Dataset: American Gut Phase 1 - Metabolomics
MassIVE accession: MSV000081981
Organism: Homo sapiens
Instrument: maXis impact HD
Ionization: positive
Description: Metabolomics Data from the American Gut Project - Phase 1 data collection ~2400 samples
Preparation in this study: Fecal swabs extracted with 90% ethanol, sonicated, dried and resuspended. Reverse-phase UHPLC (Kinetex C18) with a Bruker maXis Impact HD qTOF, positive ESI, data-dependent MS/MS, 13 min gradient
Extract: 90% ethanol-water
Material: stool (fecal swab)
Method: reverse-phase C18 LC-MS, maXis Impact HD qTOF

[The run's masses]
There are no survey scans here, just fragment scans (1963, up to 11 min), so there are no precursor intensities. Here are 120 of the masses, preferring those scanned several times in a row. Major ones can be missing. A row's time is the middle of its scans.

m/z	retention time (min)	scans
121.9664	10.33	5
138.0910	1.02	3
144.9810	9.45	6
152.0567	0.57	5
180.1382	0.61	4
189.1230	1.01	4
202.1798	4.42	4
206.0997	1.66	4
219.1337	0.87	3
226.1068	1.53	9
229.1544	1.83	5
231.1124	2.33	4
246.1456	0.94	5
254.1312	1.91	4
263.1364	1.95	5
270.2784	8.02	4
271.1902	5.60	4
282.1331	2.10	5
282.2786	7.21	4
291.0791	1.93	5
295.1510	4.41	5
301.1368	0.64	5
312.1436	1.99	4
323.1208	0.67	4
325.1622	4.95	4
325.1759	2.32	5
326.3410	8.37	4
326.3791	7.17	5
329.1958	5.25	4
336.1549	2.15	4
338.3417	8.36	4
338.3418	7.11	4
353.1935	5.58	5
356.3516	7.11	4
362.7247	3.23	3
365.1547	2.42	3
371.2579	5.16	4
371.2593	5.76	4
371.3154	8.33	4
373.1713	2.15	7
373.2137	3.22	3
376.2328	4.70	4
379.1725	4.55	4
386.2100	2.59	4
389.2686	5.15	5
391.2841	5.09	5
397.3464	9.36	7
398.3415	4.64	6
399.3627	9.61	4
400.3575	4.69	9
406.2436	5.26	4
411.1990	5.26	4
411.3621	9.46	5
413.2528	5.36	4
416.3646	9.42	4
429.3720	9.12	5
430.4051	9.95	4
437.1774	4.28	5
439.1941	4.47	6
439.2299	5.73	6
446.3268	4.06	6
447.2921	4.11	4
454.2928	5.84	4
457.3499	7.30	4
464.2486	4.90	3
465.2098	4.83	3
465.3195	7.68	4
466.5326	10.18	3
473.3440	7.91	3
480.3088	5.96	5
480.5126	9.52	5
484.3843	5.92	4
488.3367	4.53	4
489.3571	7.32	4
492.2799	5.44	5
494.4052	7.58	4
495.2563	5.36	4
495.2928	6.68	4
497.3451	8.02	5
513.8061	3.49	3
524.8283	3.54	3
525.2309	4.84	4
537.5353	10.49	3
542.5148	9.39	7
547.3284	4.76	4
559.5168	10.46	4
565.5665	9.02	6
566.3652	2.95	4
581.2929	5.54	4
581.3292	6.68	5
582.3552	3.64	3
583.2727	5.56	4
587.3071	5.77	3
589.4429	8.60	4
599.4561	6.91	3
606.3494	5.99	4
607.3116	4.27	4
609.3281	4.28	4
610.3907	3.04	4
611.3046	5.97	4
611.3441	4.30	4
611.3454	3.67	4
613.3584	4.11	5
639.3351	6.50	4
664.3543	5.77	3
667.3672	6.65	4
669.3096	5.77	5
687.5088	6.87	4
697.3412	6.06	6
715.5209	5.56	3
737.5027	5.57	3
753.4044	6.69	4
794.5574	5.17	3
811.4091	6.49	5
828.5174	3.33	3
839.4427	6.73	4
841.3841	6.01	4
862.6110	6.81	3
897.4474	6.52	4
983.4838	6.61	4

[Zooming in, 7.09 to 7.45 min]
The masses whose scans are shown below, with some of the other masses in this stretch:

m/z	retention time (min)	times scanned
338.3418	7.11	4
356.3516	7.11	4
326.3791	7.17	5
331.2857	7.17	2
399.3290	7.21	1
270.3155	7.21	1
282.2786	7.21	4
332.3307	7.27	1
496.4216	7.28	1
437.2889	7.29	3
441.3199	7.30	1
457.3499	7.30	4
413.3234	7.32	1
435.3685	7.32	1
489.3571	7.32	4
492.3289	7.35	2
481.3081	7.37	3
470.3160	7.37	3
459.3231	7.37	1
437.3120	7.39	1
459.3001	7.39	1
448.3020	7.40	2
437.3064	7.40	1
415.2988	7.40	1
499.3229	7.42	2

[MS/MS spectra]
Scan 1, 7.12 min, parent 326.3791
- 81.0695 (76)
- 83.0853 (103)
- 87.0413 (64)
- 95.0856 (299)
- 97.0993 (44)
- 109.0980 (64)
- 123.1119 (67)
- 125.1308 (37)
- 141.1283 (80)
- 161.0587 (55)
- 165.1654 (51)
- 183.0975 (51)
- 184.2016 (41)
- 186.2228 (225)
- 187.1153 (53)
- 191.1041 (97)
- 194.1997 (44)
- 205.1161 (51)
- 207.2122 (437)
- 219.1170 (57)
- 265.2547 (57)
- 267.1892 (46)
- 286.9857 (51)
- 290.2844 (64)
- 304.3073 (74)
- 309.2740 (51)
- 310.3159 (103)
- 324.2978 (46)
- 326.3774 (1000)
Tentative composition C22H48N+. This scan alone may not settle the call.

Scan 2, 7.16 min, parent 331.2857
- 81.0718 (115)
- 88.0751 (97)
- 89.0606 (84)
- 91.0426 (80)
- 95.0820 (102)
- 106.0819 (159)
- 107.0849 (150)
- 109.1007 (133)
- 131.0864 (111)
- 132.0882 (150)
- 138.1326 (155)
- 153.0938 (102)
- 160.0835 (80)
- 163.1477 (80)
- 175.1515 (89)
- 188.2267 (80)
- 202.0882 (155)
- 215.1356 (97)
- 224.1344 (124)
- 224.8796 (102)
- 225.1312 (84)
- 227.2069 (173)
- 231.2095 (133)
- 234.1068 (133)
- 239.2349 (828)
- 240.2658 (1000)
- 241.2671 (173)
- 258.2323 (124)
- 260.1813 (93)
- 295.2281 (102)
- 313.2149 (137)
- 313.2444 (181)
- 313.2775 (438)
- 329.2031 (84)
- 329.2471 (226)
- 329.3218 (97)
Ion formula C19H39O4+; adduct and structure open. This scan alone may not settle the call.

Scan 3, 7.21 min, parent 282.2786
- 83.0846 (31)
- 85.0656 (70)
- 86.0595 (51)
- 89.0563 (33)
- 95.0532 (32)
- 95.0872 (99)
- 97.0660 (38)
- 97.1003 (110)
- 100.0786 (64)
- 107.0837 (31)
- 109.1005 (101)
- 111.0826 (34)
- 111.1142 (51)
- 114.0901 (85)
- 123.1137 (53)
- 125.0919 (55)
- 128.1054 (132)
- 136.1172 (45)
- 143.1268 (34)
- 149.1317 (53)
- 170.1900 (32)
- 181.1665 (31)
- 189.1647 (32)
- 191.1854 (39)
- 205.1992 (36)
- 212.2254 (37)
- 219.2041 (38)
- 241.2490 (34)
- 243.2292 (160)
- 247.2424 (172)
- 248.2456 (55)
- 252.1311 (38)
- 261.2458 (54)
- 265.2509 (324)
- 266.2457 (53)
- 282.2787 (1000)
Likely the lipid FA 18:1 amide (C18H35NO, [M+H]+).

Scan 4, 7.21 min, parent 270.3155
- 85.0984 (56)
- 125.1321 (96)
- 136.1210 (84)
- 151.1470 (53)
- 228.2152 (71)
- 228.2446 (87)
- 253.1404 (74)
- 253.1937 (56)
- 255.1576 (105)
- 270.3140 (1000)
Tentative composition C18H40N+.

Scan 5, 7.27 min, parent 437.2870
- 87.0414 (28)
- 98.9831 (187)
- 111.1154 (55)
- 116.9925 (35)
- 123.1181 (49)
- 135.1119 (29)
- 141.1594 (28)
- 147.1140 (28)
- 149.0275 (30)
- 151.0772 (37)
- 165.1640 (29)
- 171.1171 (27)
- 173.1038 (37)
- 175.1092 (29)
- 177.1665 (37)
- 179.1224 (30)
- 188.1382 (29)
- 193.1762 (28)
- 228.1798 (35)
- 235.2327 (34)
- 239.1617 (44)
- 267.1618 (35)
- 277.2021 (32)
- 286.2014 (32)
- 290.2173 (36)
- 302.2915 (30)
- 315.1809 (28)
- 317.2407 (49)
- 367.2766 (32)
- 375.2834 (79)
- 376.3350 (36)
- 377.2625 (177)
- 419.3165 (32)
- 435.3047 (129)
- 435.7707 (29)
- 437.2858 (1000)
Tentative composition C23H42NaO6+. This scan alone may not settle the call.

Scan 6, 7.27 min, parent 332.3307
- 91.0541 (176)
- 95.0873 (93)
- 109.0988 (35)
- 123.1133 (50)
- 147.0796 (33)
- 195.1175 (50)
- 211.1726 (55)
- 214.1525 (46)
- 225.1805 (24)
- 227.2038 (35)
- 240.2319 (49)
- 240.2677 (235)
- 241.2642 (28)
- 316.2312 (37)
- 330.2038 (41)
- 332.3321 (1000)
[M]+ of C23H42N: Benzyl-dimethyl-tetradecylammonium, CCCCCCCCCCCCCC[N+](C)(C)Cc1ccccc1, or an isomer much like it.

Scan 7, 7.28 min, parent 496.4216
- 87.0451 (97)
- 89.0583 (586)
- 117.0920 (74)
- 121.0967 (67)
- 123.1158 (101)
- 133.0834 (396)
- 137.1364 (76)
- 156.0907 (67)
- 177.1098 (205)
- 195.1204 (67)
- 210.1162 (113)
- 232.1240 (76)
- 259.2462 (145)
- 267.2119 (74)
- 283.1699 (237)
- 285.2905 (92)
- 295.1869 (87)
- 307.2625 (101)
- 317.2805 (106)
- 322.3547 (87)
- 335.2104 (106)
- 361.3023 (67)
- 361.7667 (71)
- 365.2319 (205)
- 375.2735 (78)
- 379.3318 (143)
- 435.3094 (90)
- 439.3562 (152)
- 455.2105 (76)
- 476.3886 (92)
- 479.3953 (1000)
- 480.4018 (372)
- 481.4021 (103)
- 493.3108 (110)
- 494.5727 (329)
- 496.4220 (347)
C26H58NO7+; most likely C26H54O7 as [M+NH4]+. No structure assigned.

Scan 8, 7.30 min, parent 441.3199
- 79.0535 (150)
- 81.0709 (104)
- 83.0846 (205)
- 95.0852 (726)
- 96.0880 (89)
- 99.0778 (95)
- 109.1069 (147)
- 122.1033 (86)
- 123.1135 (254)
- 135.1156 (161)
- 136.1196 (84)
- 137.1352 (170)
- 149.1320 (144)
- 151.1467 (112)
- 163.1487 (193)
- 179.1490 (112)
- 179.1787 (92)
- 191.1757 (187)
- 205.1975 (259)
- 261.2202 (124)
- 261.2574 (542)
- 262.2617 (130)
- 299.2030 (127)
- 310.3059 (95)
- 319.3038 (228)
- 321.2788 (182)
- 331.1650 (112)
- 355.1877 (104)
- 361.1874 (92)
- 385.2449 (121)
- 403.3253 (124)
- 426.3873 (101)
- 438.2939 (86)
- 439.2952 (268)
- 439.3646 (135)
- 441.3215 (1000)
Tentative composition C25H45O6+. This scan alone may not settle the call.

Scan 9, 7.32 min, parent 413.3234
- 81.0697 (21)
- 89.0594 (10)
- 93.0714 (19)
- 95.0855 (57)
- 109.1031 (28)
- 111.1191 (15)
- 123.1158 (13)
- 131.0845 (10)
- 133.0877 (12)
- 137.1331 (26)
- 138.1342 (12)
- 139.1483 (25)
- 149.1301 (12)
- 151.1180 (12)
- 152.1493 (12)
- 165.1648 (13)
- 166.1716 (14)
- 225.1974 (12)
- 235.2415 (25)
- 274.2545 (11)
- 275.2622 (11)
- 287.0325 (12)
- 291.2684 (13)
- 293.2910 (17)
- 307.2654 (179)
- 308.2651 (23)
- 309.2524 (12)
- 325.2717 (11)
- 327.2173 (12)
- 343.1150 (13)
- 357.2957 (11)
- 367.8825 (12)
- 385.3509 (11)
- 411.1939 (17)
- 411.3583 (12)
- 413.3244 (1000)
Tentative composition C24H45O5+. This scan alone may not settle the call.

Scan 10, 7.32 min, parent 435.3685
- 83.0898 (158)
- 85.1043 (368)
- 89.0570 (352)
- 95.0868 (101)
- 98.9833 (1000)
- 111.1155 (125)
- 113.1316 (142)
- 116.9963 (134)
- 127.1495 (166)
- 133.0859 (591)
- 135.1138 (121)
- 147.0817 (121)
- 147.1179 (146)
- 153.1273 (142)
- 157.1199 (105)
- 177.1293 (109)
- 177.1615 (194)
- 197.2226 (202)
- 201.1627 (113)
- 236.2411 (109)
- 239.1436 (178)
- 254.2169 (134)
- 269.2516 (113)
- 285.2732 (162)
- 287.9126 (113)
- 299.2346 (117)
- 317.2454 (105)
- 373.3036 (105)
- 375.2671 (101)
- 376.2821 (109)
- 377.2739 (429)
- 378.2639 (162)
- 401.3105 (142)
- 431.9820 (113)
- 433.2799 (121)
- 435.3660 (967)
Tentative composition C24H51O6+. This scan alone may not settle the call.

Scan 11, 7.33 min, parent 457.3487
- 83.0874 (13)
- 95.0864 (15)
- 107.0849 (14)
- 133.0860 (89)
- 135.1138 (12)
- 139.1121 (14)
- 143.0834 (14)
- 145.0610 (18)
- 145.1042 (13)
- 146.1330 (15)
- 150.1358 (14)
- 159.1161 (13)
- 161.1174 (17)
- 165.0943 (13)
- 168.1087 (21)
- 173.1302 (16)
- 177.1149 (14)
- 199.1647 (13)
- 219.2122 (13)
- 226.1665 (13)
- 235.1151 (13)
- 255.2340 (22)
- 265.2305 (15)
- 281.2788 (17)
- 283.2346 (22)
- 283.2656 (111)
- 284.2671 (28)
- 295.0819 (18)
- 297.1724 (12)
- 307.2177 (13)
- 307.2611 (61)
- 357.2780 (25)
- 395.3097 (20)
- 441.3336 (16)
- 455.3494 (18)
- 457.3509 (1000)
By mass alone: 161.1174 C8H17O3+, 159.1161 C12H15+, 139.1121 C9H15O+, 133.0860 C6H13O3+, 107.0849 C8H11+. Commonly read as 133.0860 (polyethylene glycol unit), though other structures fit.

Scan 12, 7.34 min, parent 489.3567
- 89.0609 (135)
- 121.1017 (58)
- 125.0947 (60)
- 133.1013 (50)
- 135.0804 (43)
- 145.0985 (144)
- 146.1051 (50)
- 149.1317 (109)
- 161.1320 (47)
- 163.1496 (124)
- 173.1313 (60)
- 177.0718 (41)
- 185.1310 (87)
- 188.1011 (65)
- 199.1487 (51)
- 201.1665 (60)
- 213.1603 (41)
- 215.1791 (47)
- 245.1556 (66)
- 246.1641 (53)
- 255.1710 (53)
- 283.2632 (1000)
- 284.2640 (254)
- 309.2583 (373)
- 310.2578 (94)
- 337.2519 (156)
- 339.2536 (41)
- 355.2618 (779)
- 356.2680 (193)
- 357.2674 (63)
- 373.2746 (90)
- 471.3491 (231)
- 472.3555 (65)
C30H49O5+; most likely C30H48O5 as [M+H]+. No structure assigned.
Peak formulas, by exact mass: 121.1017 C9H13+; 133.1013 C10H13+; 135.0804 C9H11O+; 149.1317 C11H17+; 161.1320 C12H17+; 173.1313 C13H17+; 185.1310 C14H17+; 199.1487 C15H19+; 215.1791 C16H23+; 283.2632 C18H35O2+; 309.2583 C23H33+; 355.2618 C24H35O2+; 373.2746 C24H37O3+

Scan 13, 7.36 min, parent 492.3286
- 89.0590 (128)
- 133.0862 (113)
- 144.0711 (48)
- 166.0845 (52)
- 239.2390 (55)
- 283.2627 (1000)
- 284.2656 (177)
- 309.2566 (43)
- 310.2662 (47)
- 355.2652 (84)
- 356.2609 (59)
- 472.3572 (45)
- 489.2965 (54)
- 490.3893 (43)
Tentative composition C28H46NO6+. This scan alone may not settle the call.
Peak formulas, by exact mass: 283.2627 C18H35O2+; 309.2566 C23H33+

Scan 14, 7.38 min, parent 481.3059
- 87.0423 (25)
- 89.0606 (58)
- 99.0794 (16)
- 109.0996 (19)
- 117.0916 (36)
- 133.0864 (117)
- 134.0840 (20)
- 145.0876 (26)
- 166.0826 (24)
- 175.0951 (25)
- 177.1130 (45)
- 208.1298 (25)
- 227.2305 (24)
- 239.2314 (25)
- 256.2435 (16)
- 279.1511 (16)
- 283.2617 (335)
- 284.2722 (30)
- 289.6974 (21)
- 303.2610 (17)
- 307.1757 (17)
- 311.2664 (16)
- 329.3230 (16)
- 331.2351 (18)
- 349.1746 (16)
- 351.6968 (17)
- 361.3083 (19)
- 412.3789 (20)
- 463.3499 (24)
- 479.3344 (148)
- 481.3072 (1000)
By mass alone: 133.0864 C6H13O3+, 117.0916 C6H13O2+. Commonly read as 133.0864 (polyethylene glycol unit), though other structures fit.

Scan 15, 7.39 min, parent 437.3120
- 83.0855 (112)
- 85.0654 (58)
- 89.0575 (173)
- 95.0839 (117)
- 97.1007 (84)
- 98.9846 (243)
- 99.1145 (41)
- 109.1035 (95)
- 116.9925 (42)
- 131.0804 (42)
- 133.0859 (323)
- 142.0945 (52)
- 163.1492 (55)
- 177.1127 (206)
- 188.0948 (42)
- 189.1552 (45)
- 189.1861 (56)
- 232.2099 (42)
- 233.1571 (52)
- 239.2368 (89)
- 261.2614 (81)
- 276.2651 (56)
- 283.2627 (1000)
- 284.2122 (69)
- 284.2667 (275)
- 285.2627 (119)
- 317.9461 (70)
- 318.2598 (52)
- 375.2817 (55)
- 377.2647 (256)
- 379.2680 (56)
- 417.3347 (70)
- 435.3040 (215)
Tentative composition C22H45O8+. This scan alone may not settle the call.

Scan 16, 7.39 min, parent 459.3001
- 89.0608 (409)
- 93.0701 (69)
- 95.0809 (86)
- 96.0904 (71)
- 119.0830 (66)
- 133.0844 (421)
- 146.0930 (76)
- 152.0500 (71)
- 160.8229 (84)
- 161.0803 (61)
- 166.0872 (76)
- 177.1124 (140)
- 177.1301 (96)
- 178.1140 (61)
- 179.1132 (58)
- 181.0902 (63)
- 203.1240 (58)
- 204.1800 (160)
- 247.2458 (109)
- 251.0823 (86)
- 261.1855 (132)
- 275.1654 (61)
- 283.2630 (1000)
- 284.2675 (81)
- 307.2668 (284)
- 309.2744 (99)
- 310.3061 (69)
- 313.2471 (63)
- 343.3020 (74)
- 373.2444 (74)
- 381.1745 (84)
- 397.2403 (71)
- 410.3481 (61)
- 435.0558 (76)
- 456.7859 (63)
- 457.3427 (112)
By mass alone: 93.0701 C7H9+.

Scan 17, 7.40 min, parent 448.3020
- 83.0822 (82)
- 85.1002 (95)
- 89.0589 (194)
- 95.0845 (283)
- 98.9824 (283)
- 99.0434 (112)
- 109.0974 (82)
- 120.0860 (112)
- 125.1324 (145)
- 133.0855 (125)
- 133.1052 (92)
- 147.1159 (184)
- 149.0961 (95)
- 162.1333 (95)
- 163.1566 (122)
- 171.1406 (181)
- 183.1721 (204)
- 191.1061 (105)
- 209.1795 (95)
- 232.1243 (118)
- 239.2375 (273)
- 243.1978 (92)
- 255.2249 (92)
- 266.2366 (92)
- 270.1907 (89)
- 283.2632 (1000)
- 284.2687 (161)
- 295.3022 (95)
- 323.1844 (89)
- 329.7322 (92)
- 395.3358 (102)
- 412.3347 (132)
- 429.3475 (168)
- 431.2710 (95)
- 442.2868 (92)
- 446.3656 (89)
By mass alone: 149.0961 C10H13O+, 147.1159 C11H15+, 125.1324 C9H17+, 95.0845 C7H11+, 89.0589 C4H9O2+, 85.1002 C6H13+. Commonly read as 89.0589 (polyethylene glycol unit), though other structures fit.

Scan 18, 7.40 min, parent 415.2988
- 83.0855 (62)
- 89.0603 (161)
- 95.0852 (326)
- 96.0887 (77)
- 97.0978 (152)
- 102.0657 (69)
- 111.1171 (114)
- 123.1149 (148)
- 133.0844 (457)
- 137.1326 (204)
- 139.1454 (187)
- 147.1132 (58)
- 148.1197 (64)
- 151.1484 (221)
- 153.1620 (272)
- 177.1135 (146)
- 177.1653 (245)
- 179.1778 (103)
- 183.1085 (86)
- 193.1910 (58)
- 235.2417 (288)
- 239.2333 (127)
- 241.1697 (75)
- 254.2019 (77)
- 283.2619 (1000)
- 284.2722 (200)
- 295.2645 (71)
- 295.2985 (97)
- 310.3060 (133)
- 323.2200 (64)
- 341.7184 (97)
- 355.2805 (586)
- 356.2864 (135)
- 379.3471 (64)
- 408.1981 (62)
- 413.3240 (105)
By mass alone: 151.1484 C11H19+, 137.1326 C10H17+, 111.1171 C8H15+, 102.0657 C3H8N3O+, 95.0852 C7H11+, 89.0603 C4H9O2+, 83.0855 C6H11+. Commonly read as 89.0603 (polyethylene glycol unit), though other structures fit.

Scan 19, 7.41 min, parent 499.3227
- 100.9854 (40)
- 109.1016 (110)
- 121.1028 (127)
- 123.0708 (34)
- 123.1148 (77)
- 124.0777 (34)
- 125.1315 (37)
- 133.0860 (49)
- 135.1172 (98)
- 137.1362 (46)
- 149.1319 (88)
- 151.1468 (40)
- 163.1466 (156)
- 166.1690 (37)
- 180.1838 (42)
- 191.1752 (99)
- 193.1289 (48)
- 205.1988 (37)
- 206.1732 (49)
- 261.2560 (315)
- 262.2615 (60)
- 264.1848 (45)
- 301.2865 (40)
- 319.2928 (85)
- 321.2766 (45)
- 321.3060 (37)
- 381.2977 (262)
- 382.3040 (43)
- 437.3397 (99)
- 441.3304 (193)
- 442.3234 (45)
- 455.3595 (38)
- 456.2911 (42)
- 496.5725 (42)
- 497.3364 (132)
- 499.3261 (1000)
By mass alone: 151.1468 C11H19+, 149.1319 C11H17+, 135.1172 C10H15+, 133.0860 C6H13O3+, 125.1315 C9H17+, 109.1016 C8H13+. Commonly read as 133.0860 (polyethylene glycol unit), though other structures fit.

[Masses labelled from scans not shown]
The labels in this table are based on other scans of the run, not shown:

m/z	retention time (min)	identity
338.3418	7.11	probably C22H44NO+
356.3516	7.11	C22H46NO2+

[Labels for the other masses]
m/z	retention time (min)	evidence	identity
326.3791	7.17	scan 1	tentatively C22H48N+
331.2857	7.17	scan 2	probably C19H39O4+
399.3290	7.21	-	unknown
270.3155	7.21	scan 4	tentatively C18H40N+
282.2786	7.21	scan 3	likely FA 18:1 amide, C18H35NO [M+H]+, usually a lab contaminant
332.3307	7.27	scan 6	likely Benzyl-dimethyl-tetradecylammonium or an isomer, C23H42N [M]+, usually a lab contaminant
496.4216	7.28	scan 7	probably C26H54O7 [M+NH4]+
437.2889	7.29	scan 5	tentatively C23H42NaO6+
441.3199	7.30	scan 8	tentatively C25H45O6+
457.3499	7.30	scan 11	unknown
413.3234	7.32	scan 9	tentatively C24H45O5+
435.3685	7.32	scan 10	tentatively C24H51O6+
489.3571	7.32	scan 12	probably C30H48O5 [M+H]+
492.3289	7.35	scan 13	tentatively C28H46NO6+
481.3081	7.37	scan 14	unknown
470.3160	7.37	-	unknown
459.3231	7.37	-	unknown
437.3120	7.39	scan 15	tentatively C22H45O8+
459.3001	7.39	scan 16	unknown
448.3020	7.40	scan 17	unknown
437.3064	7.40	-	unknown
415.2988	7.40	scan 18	unknown
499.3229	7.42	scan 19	unknown